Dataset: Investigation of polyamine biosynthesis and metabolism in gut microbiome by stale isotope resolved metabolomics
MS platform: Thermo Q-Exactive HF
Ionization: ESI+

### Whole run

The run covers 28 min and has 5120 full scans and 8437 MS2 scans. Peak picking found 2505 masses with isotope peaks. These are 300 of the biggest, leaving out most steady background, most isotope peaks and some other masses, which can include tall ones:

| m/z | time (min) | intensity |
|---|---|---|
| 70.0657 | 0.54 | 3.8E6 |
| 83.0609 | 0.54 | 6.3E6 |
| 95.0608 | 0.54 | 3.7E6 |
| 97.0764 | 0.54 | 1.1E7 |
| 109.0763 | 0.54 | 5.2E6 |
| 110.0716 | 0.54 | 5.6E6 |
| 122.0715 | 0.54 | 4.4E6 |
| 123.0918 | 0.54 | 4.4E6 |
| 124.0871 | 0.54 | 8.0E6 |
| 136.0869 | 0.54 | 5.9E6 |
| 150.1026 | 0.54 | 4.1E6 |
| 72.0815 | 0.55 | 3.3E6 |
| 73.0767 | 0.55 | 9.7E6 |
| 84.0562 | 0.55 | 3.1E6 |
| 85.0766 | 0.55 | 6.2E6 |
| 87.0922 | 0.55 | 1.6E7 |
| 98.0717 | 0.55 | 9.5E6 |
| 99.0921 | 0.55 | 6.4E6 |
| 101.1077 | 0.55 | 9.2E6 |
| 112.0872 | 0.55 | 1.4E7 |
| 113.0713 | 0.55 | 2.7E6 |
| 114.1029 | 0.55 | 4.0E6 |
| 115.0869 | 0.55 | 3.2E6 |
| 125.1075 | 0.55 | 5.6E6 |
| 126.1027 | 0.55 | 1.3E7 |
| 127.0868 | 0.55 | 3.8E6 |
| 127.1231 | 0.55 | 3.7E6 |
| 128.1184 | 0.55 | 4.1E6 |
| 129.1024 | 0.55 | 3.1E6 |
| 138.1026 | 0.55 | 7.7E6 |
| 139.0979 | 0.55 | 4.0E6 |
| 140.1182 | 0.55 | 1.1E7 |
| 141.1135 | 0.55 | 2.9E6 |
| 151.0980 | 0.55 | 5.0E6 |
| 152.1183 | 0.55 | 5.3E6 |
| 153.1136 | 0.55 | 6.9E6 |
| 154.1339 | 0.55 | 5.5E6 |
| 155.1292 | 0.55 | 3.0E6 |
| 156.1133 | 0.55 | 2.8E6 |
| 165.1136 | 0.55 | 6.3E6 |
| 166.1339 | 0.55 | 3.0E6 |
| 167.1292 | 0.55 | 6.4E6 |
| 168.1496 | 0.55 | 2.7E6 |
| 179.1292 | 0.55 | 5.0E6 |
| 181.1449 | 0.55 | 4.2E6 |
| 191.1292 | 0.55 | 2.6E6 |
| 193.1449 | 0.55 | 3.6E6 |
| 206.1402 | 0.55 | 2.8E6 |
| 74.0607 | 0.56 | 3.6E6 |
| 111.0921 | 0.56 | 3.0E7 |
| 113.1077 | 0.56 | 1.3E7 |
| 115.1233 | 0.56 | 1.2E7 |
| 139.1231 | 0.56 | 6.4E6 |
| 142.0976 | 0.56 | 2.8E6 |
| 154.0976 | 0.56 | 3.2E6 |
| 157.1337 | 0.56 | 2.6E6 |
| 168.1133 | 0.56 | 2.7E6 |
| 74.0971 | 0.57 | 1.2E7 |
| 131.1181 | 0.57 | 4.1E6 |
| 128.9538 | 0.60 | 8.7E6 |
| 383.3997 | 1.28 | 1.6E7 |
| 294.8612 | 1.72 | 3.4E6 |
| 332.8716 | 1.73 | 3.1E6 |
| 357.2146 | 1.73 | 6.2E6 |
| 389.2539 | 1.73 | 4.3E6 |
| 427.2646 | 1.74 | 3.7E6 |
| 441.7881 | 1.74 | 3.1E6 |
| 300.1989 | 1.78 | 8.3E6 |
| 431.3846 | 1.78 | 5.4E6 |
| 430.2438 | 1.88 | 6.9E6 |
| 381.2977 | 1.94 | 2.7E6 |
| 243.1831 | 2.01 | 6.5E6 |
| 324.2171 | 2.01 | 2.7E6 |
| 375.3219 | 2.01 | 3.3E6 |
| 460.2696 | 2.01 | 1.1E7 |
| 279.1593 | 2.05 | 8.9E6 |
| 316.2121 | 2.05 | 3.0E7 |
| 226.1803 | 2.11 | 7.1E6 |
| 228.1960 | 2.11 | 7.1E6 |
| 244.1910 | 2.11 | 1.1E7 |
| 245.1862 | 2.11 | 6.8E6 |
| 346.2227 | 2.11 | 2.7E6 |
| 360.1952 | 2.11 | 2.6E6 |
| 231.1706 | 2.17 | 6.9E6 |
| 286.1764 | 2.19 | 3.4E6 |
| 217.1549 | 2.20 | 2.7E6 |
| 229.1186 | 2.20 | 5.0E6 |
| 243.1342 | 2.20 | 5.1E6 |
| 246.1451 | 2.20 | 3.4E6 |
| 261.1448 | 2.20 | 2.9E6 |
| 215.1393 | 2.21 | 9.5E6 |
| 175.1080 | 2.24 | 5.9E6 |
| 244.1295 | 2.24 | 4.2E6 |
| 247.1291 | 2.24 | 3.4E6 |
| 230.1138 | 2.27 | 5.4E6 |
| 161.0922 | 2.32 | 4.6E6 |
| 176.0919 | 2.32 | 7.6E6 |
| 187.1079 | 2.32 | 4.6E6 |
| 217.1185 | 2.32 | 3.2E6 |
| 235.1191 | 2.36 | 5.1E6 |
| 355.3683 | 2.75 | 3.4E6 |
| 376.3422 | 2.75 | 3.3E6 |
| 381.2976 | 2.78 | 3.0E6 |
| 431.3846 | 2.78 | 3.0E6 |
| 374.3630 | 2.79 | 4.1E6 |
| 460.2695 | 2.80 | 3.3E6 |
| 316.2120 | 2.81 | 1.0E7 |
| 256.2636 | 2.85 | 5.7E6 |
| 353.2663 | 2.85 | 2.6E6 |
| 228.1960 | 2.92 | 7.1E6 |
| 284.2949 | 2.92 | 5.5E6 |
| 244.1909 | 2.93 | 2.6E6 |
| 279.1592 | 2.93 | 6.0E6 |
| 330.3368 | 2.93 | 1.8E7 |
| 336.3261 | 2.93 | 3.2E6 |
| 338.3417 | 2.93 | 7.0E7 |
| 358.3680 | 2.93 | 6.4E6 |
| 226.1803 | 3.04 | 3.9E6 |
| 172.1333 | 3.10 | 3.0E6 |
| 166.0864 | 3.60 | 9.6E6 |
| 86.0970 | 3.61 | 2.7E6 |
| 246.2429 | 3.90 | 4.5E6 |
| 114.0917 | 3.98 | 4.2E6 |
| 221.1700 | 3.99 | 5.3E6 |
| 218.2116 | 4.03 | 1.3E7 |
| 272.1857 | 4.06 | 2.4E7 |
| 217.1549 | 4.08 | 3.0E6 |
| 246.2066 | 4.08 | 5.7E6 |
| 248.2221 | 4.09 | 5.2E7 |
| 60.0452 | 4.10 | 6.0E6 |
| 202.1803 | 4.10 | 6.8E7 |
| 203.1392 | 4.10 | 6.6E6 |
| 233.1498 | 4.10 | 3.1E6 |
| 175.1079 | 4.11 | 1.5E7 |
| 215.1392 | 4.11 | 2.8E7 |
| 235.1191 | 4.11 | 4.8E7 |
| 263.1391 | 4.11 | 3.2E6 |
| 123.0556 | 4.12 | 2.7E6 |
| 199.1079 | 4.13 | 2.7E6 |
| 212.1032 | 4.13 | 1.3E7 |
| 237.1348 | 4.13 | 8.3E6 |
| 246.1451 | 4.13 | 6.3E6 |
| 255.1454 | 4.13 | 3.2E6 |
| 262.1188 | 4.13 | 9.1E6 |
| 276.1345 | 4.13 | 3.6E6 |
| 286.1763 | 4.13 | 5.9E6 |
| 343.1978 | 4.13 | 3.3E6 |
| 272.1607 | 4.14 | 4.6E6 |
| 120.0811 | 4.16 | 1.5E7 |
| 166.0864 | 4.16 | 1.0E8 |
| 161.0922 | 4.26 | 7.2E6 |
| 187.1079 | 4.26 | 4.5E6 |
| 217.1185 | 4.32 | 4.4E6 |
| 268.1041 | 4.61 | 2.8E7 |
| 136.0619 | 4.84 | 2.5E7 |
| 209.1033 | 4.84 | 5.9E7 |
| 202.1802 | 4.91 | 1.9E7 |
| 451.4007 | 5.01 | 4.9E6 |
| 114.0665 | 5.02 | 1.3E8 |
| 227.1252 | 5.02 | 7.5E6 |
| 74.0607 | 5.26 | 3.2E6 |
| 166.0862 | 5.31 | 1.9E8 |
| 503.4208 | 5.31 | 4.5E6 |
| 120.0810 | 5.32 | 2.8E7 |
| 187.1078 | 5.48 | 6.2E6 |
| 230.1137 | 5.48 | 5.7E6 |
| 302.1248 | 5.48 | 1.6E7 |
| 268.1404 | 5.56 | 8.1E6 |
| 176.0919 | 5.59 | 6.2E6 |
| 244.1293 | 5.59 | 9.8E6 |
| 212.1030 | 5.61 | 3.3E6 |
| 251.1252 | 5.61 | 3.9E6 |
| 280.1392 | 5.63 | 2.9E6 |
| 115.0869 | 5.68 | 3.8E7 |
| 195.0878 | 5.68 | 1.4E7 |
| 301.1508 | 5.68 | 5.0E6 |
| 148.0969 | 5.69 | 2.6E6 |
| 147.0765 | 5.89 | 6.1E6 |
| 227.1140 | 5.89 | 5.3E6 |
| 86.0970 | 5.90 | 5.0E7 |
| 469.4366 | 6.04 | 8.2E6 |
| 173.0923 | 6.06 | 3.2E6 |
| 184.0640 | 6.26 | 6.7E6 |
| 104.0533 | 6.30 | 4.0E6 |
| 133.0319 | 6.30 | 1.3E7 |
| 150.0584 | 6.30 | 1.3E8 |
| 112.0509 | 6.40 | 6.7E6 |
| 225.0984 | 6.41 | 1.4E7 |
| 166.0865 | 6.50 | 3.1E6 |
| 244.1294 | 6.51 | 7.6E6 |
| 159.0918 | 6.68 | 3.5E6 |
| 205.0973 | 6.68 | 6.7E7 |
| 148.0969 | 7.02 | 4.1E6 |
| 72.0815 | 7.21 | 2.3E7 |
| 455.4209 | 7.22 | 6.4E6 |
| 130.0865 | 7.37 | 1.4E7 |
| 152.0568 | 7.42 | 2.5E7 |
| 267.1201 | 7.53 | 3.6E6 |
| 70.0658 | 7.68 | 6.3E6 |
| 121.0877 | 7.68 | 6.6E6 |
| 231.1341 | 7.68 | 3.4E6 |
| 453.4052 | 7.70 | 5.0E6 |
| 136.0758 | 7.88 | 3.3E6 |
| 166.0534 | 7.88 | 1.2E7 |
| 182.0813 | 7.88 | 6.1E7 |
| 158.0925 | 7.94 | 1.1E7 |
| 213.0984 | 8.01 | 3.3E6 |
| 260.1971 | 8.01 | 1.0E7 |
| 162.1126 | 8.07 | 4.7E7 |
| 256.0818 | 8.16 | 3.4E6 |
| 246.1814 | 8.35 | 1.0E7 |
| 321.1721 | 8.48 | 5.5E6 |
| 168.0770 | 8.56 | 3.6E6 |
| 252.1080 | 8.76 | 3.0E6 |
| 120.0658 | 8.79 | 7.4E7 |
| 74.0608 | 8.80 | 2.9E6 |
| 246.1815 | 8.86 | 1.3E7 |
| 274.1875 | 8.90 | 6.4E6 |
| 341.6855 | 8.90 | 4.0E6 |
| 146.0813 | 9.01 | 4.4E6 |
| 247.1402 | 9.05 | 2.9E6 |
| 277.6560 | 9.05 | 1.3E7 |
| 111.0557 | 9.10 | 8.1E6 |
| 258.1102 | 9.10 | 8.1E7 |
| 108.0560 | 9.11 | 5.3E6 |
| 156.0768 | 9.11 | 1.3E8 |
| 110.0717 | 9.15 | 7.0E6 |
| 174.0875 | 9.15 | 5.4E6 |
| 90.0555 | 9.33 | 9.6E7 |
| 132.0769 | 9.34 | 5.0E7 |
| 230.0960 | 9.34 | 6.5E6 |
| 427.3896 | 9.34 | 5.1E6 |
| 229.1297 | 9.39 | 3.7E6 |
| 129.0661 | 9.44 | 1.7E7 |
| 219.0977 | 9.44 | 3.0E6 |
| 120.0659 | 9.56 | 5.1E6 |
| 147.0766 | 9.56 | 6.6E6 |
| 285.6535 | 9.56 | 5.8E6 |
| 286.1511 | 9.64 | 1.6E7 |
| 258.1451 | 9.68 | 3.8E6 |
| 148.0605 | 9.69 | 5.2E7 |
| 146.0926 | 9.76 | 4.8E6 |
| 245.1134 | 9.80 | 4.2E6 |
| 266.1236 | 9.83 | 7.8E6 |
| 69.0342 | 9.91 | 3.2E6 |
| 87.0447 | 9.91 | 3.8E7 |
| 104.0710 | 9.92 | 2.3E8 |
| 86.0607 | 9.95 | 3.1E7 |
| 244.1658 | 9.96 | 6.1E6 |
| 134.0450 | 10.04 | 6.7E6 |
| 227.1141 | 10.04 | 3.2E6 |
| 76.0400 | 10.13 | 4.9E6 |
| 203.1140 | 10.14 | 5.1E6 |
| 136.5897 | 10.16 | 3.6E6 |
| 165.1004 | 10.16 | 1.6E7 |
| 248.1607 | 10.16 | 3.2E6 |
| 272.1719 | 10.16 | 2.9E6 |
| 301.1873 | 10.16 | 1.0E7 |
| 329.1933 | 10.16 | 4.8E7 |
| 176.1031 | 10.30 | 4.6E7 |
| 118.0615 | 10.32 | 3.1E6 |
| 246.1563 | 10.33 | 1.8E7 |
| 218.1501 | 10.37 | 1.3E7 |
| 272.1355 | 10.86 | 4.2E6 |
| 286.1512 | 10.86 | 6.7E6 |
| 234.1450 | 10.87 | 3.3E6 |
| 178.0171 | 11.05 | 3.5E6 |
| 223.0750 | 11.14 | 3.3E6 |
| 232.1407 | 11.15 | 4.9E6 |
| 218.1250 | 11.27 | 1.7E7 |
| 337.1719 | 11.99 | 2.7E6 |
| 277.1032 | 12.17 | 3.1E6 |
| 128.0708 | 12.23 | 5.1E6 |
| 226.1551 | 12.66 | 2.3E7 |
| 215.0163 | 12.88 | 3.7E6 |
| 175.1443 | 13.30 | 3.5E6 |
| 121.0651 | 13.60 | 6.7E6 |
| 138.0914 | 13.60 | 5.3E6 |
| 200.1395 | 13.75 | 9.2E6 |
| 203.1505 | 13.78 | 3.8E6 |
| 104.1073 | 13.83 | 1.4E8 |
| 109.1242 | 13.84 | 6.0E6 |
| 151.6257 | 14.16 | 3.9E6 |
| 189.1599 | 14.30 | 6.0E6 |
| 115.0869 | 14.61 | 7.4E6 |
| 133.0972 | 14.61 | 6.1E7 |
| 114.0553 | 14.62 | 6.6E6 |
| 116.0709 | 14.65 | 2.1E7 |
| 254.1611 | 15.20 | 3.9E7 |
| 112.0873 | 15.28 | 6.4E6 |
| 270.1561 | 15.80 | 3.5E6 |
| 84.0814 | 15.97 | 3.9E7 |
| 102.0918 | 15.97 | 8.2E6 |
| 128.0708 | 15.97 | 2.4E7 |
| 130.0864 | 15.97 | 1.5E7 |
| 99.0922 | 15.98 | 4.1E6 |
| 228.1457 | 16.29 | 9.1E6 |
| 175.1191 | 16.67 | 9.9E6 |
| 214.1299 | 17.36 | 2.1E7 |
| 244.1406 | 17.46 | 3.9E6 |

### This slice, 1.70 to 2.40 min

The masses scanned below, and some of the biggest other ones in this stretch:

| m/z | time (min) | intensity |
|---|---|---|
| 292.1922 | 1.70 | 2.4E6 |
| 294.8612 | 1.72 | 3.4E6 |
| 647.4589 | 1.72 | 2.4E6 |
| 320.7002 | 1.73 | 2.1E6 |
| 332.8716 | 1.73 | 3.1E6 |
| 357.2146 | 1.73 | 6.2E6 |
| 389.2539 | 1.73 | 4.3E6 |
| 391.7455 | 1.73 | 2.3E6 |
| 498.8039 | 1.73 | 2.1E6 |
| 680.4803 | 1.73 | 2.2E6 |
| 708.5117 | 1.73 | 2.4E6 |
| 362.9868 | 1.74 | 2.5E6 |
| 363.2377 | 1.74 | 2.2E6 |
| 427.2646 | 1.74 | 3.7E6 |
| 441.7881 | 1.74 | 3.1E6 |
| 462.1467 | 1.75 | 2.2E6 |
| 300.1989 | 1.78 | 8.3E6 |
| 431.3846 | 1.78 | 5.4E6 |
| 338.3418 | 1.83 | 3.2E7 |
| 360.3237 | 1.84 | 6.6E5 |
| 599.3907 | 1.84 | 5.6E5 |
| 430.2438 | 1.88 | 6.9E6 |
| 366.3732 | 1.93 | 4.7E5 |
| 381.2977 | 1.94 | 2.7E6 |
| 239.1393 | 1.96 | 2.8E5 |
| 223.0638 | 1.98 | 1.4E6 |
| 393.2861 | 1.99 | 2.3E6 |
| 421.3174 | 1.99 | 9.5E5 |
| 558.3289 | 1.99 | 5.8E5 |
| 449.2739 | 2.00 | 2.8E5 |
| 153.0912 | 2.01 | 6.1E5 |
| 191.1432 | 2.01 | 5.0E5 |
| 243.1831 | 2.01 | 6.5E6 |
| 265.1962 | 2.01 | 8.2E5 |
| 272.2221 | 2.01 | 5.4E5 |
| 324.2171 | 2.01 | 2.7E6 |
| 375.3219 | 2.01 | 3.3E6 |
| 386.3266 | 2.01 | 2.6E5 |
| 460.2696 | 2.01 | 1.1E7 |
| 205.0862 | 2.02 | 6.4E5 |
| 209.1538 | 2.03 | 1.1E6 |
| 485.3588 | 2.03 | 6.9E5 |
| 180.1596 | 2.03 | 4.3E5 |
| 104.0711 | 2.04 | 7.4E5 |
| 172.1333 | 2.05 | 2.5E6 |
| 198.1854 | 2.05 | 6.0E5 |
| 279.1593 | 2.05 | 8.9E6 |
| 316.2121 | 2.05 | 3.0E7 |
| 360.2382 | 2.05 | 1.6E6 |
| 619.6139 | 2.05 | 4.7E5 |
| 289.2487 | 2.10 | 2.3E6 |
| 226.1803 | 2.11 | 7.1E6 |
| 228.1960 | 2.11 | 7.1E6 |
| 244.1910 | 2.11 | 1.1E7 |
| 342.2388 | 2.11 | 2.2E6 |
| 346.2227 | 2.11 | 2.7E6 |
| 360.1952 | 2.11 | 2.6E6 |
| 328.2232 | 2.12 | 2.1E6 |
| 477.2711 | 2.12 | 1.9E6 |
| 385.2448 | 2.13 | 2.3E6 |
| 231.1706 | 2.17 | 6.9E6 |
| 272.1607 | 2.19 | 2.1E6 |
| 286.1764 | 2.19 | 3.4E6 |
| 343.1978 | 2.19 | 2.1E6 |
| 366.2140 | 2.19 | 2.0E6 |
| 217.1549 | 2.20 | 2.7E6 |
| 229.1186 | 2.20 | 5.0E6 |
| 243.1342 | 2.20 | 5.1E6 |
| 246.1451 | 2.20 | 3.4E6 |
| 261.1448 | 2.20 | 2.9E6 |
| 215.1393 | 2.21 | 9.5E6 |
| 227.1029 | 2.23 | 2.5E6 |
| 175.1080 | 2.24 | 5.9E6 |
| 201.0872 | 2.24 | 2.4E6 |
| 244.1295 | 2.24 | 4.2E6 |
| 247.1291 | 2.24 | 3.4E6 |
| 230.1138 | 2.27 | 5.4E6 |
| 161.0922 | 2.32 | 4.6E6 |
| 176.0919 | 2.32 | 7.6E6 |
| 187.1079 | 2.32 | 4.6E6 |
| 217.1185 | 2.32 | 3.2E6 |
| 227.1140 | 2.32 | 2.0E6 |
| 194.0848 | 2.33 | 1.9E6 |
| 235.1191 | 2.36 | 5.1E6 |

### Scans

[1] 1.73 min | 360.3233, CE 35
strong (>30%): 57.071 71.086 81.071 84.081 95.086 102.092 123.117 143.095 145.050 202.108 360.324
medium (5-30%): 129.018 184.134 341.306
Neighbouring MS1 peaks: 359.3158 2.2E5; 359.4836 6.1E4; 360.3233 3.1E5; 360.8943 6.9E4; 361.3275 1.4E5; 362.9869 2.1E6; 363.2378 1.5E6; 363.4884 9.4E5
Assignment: Composition C22H43NNaO+; not identified further. Class: Fatty Acyls. This ion alone may not settle the call.
Assigned peaks: 57.071: C4H9+ | 71.086: C5H11+ | 81.071: C6H9+ | 84.081: C5H10N+ | 95.086: C7H11+ | 102.092: C5H12NO+ | 123.117: C9H15+ | 360.324: precursor

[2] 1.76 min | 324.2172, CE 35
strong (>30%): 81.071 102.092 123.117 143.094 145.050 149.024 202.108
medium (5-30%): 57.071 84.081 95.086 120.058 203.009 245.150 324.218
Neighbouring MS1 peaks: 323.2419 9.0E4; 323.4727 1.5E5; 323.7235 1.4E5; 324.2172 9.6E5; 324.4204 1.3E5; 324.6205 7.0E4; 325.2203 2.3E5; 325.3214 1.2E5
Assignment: Ion formula probably C18H30NO4+.
Assigned peaks: 57.071: C4H9+ | 81.071: C6H9+ | 84.081: C5H10N+ | 95.086: C7H11+ | 102.092: C5H12NO+ | 120.058: C8H8O+• | 123.117: C9H15+ | 145.050: C6H9O4+ (loss of C12H21N) | 149.024: C8H5O3+ | 202.108: C9H16NO4+ (loss of C9H14) | 324.218: precursor

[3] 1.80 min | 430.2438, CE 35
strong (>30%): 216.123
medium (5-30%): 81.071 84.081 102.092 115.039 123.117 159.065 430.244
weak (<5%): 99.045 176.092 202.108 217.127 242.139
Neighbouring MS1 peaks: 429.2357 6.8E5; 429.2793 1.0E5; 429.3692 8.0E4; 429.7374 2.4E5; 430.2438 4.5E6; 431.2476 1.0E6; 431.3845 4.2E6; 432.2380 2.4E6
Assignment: Likely COC(=O)CCC(=O)OCCN1C(C)(C)CC(OC(=O)CCC(=O)OC)CC1(C)C (C21H35NO8, [M+H]+). Class: Carboxylic acids and derivatives.
Chance of each structure for C21H35NO8 [M+H]+: 78% COC(=O)CCC(=O)OCCN1C(C)(C)CC(OC(=O)CCC(=O)OC)CC1(C)C | 22% none of these
Assigned peaks: 81.071: C6H9+ | 84.081: C5H10N+ tetrahydropyridinium (piperidine type) | 99.045: C5H7O2+ | 102.092: C5H12NO+ | 115.039: C5H7O3+ | 123.117: C9H15+ | 159.065: C7H11O4+ | 176.092: C7H14NO4+ | 216.123: C10H18NO4+ | 242.139: C12H20NO4+ (loss of C9H16O4) | 430.244: precursor

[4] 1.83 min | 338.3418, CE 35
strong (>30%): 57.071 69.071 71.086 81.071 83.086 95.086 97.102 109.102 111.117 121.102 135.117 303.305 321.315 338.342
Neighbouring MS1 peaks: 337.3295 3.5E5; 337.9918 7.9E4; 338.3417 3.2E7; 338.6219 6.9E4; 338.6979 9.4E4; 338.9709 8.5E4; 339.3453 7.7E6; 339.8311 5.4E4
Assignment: Composition C22H44NO+; not identified further. May be an in-source fragment.
Assigned peaks: 57.071: C4H9+ | 69.071: C5H9+ | 71.086: C5H11+ | 81.071: C6H9+ | 83.086: C6H11+ | 95.086: C7H11+ | 97.102: C7H13+ | 109.102: C8H13+ | 111.117: C8H15+ | 121.102: C9H13+ | 135.117: C10H15+ | 303.305: C22H39+ (loss of H2O + NH3) | 321.315: C22H41O+ (loss of NH3) | 338.342: precursor

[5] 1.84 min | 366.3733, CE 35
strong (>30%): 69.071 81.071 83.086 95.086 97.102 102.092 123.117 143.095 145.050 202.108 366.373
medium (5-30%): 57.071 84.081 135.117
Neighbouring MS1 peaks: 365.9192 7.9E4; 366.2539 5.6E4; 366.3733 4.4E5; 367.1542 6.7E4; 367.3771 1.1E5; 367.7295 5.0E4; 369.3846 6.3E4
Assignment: Ion formula probably C24H48NO+.
Assigned peaks: 57.071: C4H9+ | 69.071: C5H9+ | 81.071: C6H9+ | 83.086: C6H11+ | 84.081: C5H10N+ | 95.086: C7H11+ | 97.102: C7H13+ | 102.092: C5H12NO+ | 123.117: C9H15+ | 135.117: C10H15+ | 366.373: precursor

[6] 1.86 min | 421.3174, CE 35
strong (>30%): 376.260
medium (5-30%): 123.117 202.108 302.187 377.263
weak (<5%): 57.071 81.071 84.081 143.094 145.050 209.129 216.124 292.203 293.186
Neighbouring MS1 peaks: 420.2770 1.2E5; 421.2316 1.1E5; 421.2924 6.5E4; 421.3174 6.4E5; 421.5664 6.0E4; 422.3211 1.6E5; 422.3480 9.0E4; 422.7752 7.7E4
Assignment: Candidate ion formulas, none certain: C23H41N4O3+ 0.51. Top candidate: [M+H]+ of C23H40N4O3. Under C23H41N4O3+: fragment formulas: 376.260 C21H34N3O3+, 293.186 C16H25N2O3+, 123.117 C9H15+. Losses from the precursor: C2H7N to 376.260.

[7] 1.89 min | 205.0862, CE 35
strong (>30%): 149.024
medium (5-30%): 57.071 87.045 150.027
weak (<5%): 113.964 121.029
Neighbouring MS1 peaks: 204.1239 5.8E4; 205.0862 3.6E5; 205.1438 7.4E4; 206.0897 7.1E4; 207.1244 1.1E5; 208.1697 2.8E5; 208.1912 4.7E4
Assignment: [M+H-H2O]+ of C12H14O4; best candidate, uncertain: Monobutyl phthalate, CCCCOC(=O)c1ccccc1C(=O)O.
Chance of each structure for C12H14O4 [M+H-H2O]+: 66% Monobutyl phthalate, CCCCOC(=O)c1ccccc1C(=O)O | 34% none of these
Assigned peaks: 57.071: C4H9+ (loss of C8H4O3) | 87.045: C4H7O2+ (loss of C8H6O) | 121.029: C7H5O2+ (loss of C5H8O) | 149.024: C8H5O3+ (loss of C4H8)

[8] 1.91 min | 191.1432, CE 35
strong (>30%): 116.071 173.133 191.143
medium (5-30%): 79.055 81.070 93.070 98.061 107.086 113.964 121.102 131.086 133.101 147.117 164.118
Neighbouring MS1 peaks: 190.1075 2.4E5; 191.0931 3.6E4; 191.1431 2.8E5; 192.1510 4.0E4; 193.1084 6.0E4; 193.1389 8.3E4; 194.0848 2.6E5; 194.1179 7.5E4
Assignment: Composition C13H19O+; not identified further.
Assigned peaks: 79.055: C6H7+ (loss of C7H12O) | 81.070: C6H9+ (loss of C7H10O) | 93.070: C7H9+ (loss of C6H10O) | 107.086: C8H11+ (loss of C5H8O) | 121.102: C9H13+ (loss of C4H6O) | 131.086: C10H11+ (loss of C3H8O) | 133.101: C10H13+ (loss of C3H6O) | 147.117: C11H15+ (loss of C2H4O) | 173.133: C13H17+ (loss of H2O) | 191.143: precursor

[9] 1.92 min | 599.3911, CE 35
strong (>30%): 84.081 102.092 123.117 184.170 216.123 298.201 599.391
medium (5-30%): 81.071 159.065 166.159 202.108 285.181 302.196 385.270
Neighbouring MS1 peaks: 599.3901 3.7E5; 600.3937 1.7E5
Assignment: Ion formula probably C31H55N2O9+.
Assigned peaks: 81.071: C6H9+ | 84.081: C5H10N+ | 102.092: C5H12NO+ | 123.117: C9H15+ | 159.065: C7H11O4+ | 166.159: C11H20N+ | 184.170: C11H22NO+ | 202.108: C9H16NO4+ | 216.123: C10H18NO4+ | 285.181: C14H25N2O4+ | 298.201: C16H28NO4+ | 599.391: precursor

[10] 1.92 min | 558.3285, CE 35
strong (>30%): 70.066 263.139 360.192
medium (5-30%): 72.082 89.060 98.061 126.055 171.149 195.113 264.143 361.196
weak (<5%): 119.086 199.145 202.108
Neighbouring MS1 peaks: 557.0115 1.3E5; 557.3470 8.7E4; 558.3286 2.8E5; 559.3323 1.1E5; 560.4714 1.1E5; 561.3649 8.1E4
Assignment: [M+H]+ of C29H43N5O6; probably CC(C)C(N)C(=O)NC(C(=O)N1CCCC1C(=O)N1CCCC1C(=O)NC(Cc1ccccc1)C(=O)O)C(C)C or a near isomer.
Assigned peaks: 70.066: C4H8N+ | 72.082: C4H10N+ | 98.061: C5H8NO+ | 119.086: C9H11+ | 126.055: C6H8NO2+ | 171.149: C9H19N2O+ | 195.113: C10H15N2O2+ | 263.139: C14H19N2O3+ | 360.192: C19H26N3O4+ (loss of C10H18N2O2)

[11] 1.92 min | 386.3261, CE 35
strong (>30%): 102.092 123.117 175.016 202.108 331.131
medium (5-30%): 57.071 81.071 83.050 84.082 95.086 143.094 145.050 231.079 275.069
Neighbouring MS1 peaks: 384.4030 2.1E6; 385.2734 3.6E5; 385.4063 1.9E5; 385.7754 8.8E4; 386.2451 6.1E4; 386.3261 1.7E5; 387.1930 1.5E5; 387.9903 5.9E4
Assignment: Low-mass fragments fit 123.117 C9H15+, 102.092 C5H12NO+, 95.086 C7H11+, 84.082 C5H10N+, 83.050 C5H7O+, 81.071 C6H9+.

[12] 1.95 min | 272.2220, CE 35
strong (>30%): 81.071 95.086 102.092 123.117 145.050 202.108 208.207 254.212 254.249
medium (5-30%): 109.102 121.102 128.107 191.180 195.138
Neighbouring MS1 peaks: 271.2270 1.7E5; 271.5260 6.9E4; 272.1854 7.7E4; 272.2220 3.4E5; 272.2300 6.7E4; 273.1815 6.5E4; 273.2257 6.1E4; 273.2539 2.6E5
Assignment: Composition C15H30NO3+; not identified further.
Assigned peaks: 81.071: C6H9+ (loss of C9H21NO3) | 95.086: C7H11+ (loss of C8H19NO3) | 109.102: C8H13+ (loss of C7H17NO3) | 121.102: C9H13+ | 123.117: C9H15+ (loss of C6H15NO3) | 191.180: C14H23+ | 195.138: C12H19O2+ | 208.207: C14H26N+ (loss of CH2O2 + H2O) | 254.212: C15H28NO2+ (loss of H2O)

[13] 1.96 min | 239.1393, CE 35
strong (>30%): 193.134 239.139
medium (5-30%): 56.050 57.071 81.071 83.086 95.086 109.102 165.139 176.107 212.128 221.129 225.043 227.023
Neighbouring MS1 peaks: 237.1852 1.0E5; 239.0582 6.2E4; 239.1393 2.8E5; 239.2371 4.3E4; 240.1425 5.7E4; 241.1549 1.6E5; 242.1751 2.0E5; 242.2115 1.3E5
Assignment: Composition C12H19N2O3+; not identified further.
Chance of each structure for C12H18N2O3 [M+H]+: 4% O=C(O)C1C2CNCC(C2)C2CCCC(=O)N21 | 4% 2-amino-6-(2-formyl-5-methylpyrrol-1-yl)hexanoic acid, Cc1ccc(C=O)n1CCCCC(N)C(=O)O (in silico) | 3% O=C(O)C1CC2(CN1)CC1(CCCC1)NC2=O | 89% none of these
Assigned peaks: 56.050: C3H6N+ (loss of C9H13NO3) | 57.071: C4H9+ (loss of C8H10N2O3) | 81.071: C6H9+ (loss of C6H10N2O3) | 83.086: C6H11+ (loss of C6H8N2O3) | 95.086: C7H11+ (loss of C5H8N2O3) | 109.102: C8H13+ (loss of C4H6N2O3) | 165.139: C10H17N2+ (loss of C2H2O3) | 176.107: C11H14NO+ (loss of CH5NO2) | 193.134: C11H17N2O+ (loss of CH2O2) | 212.128: C11H18NO3+ (loss of HCN) | 221.129: C12H17N2O2+ (loss of H2O) | 239.139: precursor

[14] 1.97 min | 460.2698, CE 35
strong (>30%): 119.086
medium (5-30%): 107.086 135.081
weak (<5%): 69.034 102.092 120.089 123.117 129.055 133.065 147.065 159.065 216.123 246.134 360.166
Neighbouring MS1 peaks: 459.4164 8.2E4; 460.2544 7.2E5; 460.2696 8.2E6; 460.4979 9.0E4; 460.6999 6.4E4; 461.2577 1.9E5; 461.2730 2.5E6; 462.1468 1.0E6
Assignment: The ion is best explained as C26H38NO6+.
Assigned peaks: 102.092: C5H12NO+ | 107.086: C8H11+ | 119.086: C9H11+ | 135.081: C9H11O+ | 159.065: C7H11O4+ | 216.123: C10H18NO4+ | 246.134: C11H20NO5+

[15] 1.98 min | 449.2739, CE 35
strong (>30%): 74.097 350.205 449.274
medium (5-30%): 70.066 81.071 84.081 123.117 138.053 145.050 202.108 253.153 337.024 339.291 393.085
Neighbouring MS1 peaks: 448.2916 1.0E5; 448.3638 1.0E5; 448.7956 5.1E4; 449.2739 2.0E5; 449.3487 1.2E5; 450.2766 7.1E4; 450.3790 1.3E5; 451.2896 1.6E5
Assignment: Low-mass fragments fit 123.117 C9H15+, 84.081 C5H10N+, 81.071 C6H9+, 74.097 C4H12N+, 70.066 C4H8N+.

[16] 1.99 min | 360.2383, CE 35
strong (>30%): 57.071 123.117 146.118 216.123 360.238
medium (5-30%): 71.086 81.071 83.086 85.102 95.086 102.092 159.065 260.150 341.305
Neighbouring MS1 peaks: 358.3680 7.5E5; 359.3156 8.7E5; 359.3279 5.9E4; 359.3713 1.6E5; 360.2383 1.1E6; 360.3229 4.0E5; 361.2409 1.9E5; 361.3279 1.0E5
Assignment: Ion formula probably C18H34NO6+.
Assigned peaks: 57.071: C4H9+ | 71.086: C5H11+ | 81.071: C6H9+ | 83.086: C6H11+ | 85.102: C6H13+ | 95.086: C7H11+ | 123.117: C9H15+ | 159.065: C7H11O4+ | 216.123: C10H18NO4+ (loss of C8H16O2) | 260.150: C12H22NO5+ (loss of C6H12O) | 360.238: precursor

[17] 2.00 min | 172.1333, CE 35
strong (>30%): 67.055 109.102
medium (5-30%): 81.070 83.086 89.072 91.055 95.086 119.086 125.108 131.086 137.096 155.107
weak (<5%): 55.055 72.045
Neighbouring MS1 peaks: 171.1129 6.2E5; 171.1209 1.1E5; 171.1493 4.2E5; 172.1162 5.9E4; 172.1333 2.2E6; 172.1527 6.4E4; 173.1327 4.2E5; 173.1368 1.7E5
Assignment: Composition C9H18NO2+; not identified further.
Assigned peaks: 55.055: C4H7+ (loss of C5H11NO2) | 67.055: C5H7+ (loss of C4H11NO2) | 72.045: C3H6NO+ (loss of C6H12O) | 81.070: C6H9+ (loss of C3H9NO2) | 83.086: C6H11+ (loss of C3H7NO2) | 91.055: C7H7+ | 95.086: C7H11+ (loss of C2H7NO2) | 109.102: C8H13+ (loss of CH5NO2) | 119.086: C9H11+ (loss of 2 H2O + NH3) | 137.096: C9H13O+ (loss of H2O + NH3) | 155.107: C9H15O2+ (loss of NH3)

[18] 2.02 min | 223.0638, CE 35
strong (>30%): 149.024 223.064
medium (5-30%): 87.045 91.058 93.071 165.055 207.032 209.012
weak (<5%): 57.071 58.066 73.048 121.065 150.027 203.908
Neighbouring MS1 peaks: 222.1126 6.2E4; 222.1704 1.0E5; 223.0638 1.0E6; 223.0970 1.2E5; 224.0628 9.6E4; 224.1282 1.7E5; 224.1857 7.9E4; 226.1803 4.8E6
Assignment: Low-mass fragments fit 93.071 C7H9+, 87.045 C4H7O2+.

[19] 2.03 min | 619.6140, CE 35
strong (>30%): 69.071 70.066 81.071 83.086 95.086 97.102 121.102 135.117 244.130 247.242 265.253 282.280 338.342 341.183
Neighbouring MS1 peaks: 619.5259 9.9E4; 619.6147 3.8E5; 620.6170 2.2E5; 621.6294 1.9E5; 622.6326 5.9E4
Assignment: Ion formula probably C40H79N2O2+.
Assigned peaks: 69.071: C5H9+ | 70.066: C4H8N+ | 81.071: C6H9+ | 83.086: C6H11+ | 95.086: C7H11+ | 97.102: C7H13+ | 121.102: C9H13+ | 135.117: C10H15+ | 247.242: C18H31+ | 265.253: C18H33O+ | 282.280: C18H36NO+ | 338.342: C22H44NO+

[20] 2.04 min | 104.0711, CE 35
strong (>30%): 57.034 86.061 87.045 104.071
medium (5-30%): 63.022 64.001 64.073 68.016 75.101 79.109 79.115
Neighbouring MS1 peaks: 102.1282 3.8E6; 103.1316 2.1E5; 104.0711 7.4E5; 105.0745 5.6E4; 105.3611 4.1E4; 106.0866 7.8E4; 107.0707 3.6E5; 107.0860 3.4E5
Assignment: C4H10NO2+; most likely C4H9NO2 as [M+H]+. No structure assigned. A better scan would help confirm this.
Chance of each structure for C4H9NO2 [M+H]+: 33% 3-aminoisobutanoic acid, CC(CN)C(=O)O | 6% HBA, CC(O)CC(N)=O | 61% none of these
Assigned peaks: 57.034: C3H5O+ (loss of CH5NO) | 86.061: C4H8NO+ (loss of H2O) | 87.045: C4H7O2+ (loss of NH3) | 104.071: precursor

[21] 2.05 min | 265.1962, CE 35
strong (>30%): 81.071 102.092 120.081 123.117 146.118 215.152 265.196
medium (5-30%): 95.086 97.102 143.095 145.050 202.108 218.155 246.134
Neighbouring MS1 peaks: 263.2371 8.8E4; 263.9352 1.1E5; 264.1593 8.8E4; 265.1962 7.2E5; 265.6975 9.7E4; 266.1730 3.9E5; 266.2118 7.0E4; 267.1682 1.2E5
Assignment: Low-mass fragments fit 146.118 C7H16NO2+, 102.092 C5H12NO+, 95.086 C7H11+, 81.071 C6H9+.

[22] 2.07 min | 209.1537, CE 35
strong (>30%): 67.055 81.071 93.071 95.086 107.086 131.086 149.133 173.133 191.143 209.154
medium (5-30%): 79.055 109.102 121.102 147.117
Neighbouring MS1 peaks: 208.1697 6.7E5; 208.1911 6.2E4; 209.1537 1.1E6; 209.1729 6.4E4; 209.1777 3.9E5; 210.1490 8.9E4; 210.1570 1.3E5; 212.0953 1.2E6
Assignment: Composition C13H21O2+; not identified further.
Assigned peaks: 67.055: C5H7+ (loss of C8H14O2) | 79.055: C6H7+ (loss of C7H14O2) | 81.071: C6H9+ (loss of C7H12O2) | 93.071: C7H9+ (loss of C6H12O2) | 95.086: C7H11+ (loss of C6H10O2) | 107.086: C8H11+ (loss of C5H10O2) | 109.102: C8H13+ (loss of C5H8O2) | 121.102: C9H13+ (loss of C4H8O2) | 131.086: C10H11+ | 147.117: C11H15+ (loss of C2H6O2) | 149.133: C11H17+ (loss of C2H4O2) | 173.133: C13H17+ (loss of 2 H2O) | 191.143: C13H19O+ (loss of H2O) | 209.154: precursor

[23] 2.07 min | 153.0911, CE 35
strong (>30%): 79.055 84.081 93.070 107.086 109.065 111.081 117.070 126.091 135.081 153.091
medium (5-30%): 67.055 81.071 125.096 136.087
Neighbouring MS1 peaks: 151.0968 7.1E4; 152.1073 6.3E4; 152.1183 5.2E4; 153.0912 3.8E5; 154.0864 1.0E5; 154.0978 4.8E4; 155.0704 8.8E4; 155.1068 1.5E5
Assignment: Losses from the precursor: H2O to 135.081, C2H2O to 111.081, CH2O2 to 107.086, C2H4O2 to 93.070. Low-mass fragments fit 136.087 C7H10N3+, 135.081 C9H11O+, 125.096 C8H13O+, 111.081 C7H11O+, 109.065 C7H9O+, 107.086 C8H11+, 93.070 C7H9+, 84.081 C5H10N+, 81.071 C6H9+, 79.055 C6H7+, 67.055 C5H7+. Commonly read as 84.081 (lysine or pipecolate immonium), though other structures fit.

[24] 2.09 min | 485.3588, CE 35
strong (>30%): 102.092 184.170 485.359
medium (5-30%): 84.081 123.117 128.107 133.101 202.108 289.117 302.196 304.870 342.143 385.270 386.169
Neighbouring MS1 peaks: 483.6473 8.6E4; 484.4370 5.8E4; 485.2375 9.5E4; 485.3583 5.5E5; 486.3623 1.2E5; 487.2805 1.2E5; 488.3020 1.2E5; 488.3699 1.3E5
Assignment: C26H49N2O6+; most likely C26H48N2O6 as [M+H]+. No structure assigned.
Chance of each structure for C26H48N2O6 [M+H]+: 15% CC1(C)CC(OC(=O)CCC(=O)OC2CC(C)(C)N(CCO)C(C)(C)C2)CC(C)(C)N1CCO | 5% CC1(C)CC(O)CC(C)(C)N1CCOC(=O)CCC(=O)OCCN1C(C)(C)CC(O)CC1(C)C (in silico) | 80% none of these
Assigned peaks: 84.081: C5H10N+ | 102.092: C5H12NO+ | 123.117: C9H15+ | 128.107: C7H14NO+ | 133.101: C10H13+ | 184.170: C11H22NO+ | 202.108: C9H16NO4+ | 485.359: precursor

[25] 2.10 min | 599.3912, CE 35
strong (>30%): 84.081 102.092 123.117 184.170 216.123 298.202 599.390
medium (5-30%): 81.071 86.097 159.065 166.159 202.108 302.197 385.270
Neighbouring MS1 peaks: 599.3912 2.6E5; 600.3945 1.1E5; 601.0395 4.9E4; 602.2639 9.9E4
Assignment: Ion formula probably C31H55N2O9+.
Assigned peaks: 81.071: C6H9+ | 84.081: C5H10N+ | 86.097: C5H12N+ | 102.092: C5H12NO+ | 123.117: C9H15+ | 159.065: C7H11O4+ | 166.159: C11H20N+ | 184.170: C11H22NO+ | 202.108: C9H16NO4+ | 216.123: C10H18NO4+ | 298.202: C16H28NO4+ | 302.197: C15H28NO5+ | 385.270: C20H37N2O5+ | 599.390: precursor

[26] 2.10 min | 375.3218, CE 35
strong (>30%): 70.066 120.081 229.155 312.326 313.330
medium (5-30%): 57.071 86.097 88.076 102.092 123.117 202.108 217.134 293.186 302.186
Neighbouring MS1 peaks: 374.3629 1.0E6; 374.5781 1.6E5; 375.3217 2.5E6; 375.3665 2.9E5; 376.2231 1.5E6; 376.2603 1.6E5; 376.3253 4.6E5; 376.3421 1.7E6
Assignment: Ion formula probably C20H43N2O4+. The call may need more than this one scan.

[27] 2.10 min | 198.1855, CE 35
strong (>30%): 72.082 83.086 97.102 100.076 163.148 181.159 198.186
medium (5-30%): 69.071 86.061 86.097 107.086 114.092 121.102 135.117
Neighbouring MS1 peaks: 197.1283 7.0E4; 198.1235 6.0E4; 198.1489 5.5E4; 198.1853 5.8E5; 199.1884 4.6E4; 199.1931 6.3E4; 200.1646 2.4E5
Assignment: Composition C12H24NO+; not identified further. Class: Fatty Acyls.
Chance of each structure for C12H25NO2 [M+H-H2O]+: 7% 3-hydroxydodecanamide, CCCCCCCCCC(O)CC(N)=O | 3% CCCCCCC(O)CCCCC(N)=O (in silico) | 90% none of these
Assigned peaks: 69.071: C5H9+ (loss of C7H15NO) | 72.082: C4H10N+ (loss of C8H14O) | 83.086: C6H11+ (loss of C6H13NO) | 86.061: C4H8NO+ (loss of C8H16) | 86.097: C5H12N+ (loss of C7H12O) | 97.102: C7H13+ (loss of C5H11NO) | 100.076: C5H10NO+ (loss of C7H14) | 107.086: C8H11+ | 114.092: C6H12NO+ (loss of C6H12) | 121.102: C9H13+ | 135.117: C10H15+ | 163.148: C12H19+ (loss of H2O + NH3) | 181.159: C12H21O+ (loss of NH3) | 198.186: precursor

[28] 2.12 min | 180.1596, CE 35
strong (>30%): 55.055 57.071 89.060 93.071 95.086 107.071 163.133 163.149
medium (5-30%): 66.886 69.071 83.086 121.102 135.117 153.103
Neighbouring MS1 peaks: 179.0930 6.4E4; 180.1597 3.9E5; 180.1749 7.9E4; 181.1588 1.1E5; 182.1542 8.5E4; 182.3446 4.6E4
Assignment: Composition C8H22NO3+; not identified further.
Assigned peaks: 55.055: C4H7+ | 57.071: C4H9+ | 69.071: C5H9+ | 83.086: C6H11+ | 89.060: C4H9O2+ | 93.071: C7H9+ | 95.086: C7H11+ | 107.071: C4H11O3+ (loss of C4H11N) | 163.133: C8H19O3+ (loss of NH3)

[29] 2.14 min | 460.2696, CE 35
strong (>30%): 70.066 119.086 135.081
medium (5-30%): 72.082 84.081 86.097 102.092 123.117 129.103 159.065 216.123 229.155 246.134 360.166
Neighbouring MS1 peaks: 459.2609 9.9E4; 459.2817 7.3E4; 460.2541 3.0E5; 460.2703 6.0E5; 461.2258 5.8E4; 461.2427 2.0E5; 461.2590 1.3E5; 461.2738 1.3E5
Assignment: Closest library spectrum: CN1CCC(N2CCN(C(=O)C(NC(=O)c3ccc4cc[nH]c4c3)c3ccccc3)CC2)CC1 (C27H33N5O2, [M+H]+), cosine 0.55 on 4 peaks; too weak to name it. Candidate ion formulas, none certain: C18H42N3O8S+ 0.35. Low-mass fragments fit 135.081 C9H11O+, 129.103 C6H13N2O+, 123.117 C9H15+, 119.086 C9H11+, 102.092 C5H12NO+, 86.097 C5H12N+, 84.081 C5H10N+, 72.082 C4H10N+, 70.066 C4H8N+. Commonly read as 86.097 (leucine or isoleucine immonium), 70.066 (proline immonium), though other structures fit.

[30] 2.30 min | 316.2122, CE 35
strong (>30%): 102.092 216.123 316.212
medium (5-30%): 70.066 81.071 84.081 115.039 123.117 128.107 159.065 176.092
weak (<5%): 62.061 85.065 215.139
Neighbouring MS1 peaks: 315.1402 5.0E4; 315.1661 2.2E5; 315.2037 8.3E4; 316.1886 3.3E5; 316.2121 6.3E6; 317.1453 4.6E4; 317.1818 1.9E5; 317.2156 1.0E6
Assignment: [M+H]+ of C16H29NO5; best candidate, uncertain: COC(=O)CCC(=O)OCCN1C(C)(C)CC(O)CC1(C)C. Class: Fatty Acyls.
Chance of each structure for C16H29NO5 [M+H]+: 61% COC(=O)CCC(=O)OCCN1C(C)(C)CC(O)CC1(C)C | 7% C=C(CC(=O)OC)OOCCN1C(C)(C)CC(O)CC1(C)C | 5% COC(=O)CCC(=O)OCCN1C(C)(C)CCC(O)C1(C)C | 27% none of these
Assigned peaks: 70.066: C4H8N+ | 81.071: C6H9+ | 84.081: C5H10N+ | 85.065: C5H9O+ | 102.092: C5H12NO+ | 115.039: C5H7O3+ | 123.117: C9H15+ (loss of C7H15NO5) | 128.107: C7H14NO+ (loss of C9H16O4) | 159.065: C7H11O4+ (loss of C9H19NO) | 176.092: C7H14NO4+ (loss of C9H16O) | 216.123: C10H18NO4+ (loss of C6H12O) | 316.212: precursor

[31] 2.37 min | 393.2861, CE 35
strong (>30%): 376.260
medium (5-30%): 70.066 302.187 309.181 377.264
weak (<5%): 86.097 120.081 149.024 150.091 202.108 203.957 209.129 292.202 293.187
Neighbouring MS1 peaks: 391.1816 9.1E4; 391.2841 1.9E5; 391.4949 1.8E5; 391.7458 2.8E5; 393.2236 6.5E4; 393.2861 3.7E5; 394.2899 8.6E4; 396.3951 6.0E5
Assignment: [M+NH4]+ of C21H33N3O3; best candidate, uncertain: CC(C)(C)C(=O)Nc1cc(NC(=O)C(C)(C)C)cc(NC(=O)C(C)(C)C)c1. Class: Benzene and substituted derivatives.
Chance of each structure for C21H33N3O3 [M+NH4]+: 62% CC(C)(C)C(=O)Nc1cc(NC(=O)C(C)(C)C)cc(NC(=O)C(C)(C)C)c1 | 5% N-[3,5-bis(2-methylbutanoylamino)phenyl]-2-methylbutanamide, CCC(C)C(=O)Nc1cc(NC(=O)C(C)CC)cc(NC(=O)C(C)CC)c1 | 33% none of these
Assigned peaks: 70.066: C4H8N+ | 293.187: C16H25N2O3+ (loss of C5H12N2) | 376.260: C21H34N3O3+ (loss of NH3)

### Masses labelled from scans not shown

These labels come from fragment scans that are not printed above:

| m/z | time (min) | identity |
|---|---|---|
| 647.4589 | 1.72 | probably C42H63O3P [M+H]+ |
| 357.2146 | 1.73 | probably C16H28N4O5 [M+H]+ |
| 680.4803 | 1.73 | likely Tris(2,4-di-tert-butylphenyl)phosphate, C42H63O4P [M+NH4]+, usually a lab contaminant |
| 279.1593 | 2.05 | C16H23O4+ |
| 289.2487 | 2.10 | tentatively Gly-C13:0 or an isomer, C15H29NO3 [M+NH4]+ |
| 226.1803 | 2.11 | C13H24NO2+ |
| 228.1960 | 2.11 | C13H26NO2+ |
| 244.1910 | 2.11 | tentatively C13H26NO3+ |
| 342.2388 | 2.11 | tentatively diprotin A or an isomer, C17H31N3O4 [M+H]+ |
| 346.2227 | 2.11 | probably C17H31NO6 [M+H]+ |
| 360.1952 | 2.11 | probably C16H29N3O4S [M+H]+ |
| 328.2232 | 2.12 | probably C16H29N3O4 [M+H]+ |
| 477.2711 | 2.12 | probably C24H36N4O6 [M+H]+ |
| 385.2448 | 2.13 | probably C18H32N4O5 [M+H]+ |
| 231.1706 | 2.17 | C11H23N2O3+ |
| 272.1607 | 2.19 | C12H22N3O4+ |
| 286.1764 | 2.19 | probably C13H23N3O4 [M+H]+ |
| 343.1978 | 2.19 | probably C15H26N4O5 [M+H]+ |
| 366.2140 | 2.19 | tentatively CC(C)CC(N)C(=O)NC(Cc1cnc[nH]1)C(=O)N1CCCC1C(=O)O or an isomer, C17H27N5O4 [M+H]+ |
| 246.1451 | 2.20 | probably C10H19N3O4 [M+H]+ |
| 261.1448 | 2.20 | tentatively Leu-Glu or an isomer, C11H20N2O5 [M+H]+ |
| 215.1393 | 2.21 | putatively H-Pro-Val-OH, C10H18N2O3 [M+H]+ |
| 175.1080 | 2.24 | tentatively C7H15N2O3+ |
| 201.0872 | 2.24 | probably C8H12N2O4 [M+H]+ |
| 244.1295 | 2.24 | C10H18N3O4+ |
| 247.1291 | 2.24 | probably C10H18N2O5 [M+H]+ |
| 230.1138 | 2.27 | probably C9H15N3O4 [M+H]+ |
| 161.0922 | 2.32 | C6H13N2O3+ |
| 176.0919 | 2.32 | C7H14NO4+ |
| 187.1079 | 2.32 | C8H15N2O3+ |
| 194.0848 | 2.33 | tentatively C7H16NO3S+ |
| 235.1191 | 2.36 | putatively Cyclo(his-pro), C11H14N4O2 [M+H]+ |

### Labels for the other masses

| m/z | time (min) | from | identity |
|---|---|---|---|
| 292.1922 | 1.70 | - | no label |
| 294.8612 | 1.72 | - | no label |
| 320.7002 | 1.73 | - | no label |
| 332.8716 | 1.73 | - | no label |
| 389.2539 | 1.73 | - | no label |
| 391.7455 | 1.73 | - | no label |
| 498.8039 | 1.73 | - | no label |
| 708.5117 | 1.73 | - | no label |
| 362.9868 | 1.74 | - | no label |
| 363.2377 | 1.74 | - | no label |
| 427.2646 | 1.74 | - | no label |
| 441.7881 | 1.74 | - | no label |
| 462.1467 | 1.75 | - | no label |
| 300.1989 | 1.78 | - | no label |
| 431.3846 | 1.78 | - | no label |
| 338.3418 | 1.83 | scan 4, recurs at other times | C22H44NO+ (perhaps background, or a peak's tail) |
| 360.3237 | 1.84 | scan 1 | probably C22H43NNaO+ |
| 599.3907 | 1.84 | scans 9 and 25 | tentatively C31H55N2O9+ |
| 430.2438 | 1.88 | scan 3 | likely COC(=O)CCC(=O)OCCN1C(C)(C)CC(OC(=O)CCC(=O)OC)CC1(C)C, C21H35NO8 [M+H]+, usually a lab contaminant |
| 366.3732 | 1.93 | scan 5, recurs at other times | tentatively C24H48NO+ (perhaps background, or a peak's tail) |
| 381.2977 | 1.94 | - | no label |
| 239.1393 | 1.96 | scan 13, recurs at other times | C12H19N2O3+ (perhaps background, or a peak's tail) |
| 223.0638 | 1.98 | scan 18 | no label |
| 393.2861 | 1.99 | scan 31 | tentatively CC(C)(C)C(=O)Nc1cc(NC(=O)C(C)(C)C)cc(NC(=O)C(C)(C)C)c1, C21H33N3O3 [M+NH4]+, usually a lab contaminant |
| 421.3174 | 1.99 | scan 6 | no label |
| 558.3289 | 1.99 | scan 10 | likely CC(C)C(N)C(=O)NC(C(=O)N1CCCC1C(=O)N1CCCC1C(=O)NC(Cc1ccccc1)C(=O)O)C(C)C or an isomer, C29H43N5O6 [M+H]+ |
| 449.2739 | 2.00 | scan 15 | no label |
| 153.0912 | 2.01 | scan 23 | no label |
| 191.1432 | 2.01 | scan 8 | C13H19O+ |
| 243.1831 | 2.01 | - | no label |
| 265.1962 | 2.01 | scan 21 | no label |
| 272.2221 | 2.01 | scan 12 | C15H30NO3+ |
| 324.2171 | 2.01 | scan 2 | tentatively C18H30NO4+ |
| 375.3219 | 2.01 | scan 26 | tentatively C20H43N2O4+ |
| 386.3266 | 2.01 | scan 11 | no label |
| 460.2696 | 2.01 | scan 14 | C26H38NO6+ |
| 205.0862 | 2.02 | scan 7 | tentatively Monobutyl phthalate, C12H14O4 [M+H-H2O]+, usually a lab contaminant |
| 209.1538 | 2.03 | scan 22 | C13H21O2+ |
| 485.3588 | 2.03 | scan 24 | probably C26H48N2O6 [M+H]+ |
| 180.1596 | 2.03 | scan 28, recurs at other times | C8H22NO3+ (perhaps background, or a peak's tail) |
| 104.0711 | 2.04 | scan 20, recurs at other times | probably C4H9NO2 [M+H]+ (perhaps background, or a peak's tail) |
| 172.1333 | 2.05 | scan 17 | C9H18NO2+ |
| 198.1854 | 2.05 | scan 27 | C12H24NO+ |
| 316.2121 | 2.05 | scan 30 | tentatively COC(=O)CCC(=O)OCCN1C(C)(C)CC(O)CC1(C)C, C16H29NO5 [M+H]+, usually a lab contaminant |
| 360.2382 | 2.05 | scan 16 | tentatively C18H34NO6+ |
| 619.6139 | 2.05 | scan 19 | tentatively C40H79N2O2+ |
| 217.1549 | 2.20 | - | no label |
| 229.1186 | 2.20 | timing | probably [M+H-H2O]+ of the molecule that gives 247.1291 (C10H18N2O5) |
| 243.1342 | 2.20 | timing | probably [M+H-H2O]+ of the molecule that gives 261.1448 (tentatively Leu-Glu or an isomer) |
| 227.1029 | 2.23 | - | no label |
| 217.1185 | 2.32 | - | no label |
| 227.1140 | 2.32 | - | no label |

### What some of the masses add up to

- At 2.20 min, 2 masses probably come from one molecule, tentatively Leu-Glu or an isomer (C11H20N2O5): 261.1448 [M+H]+ and 243.1342 [M+H-H2O]+.
- At 2.24 min, 2 masses probably come from one molecule, C10H18N2O5: 247.1291 [M+H]+ and 229.1186 [M+H-H2O]+.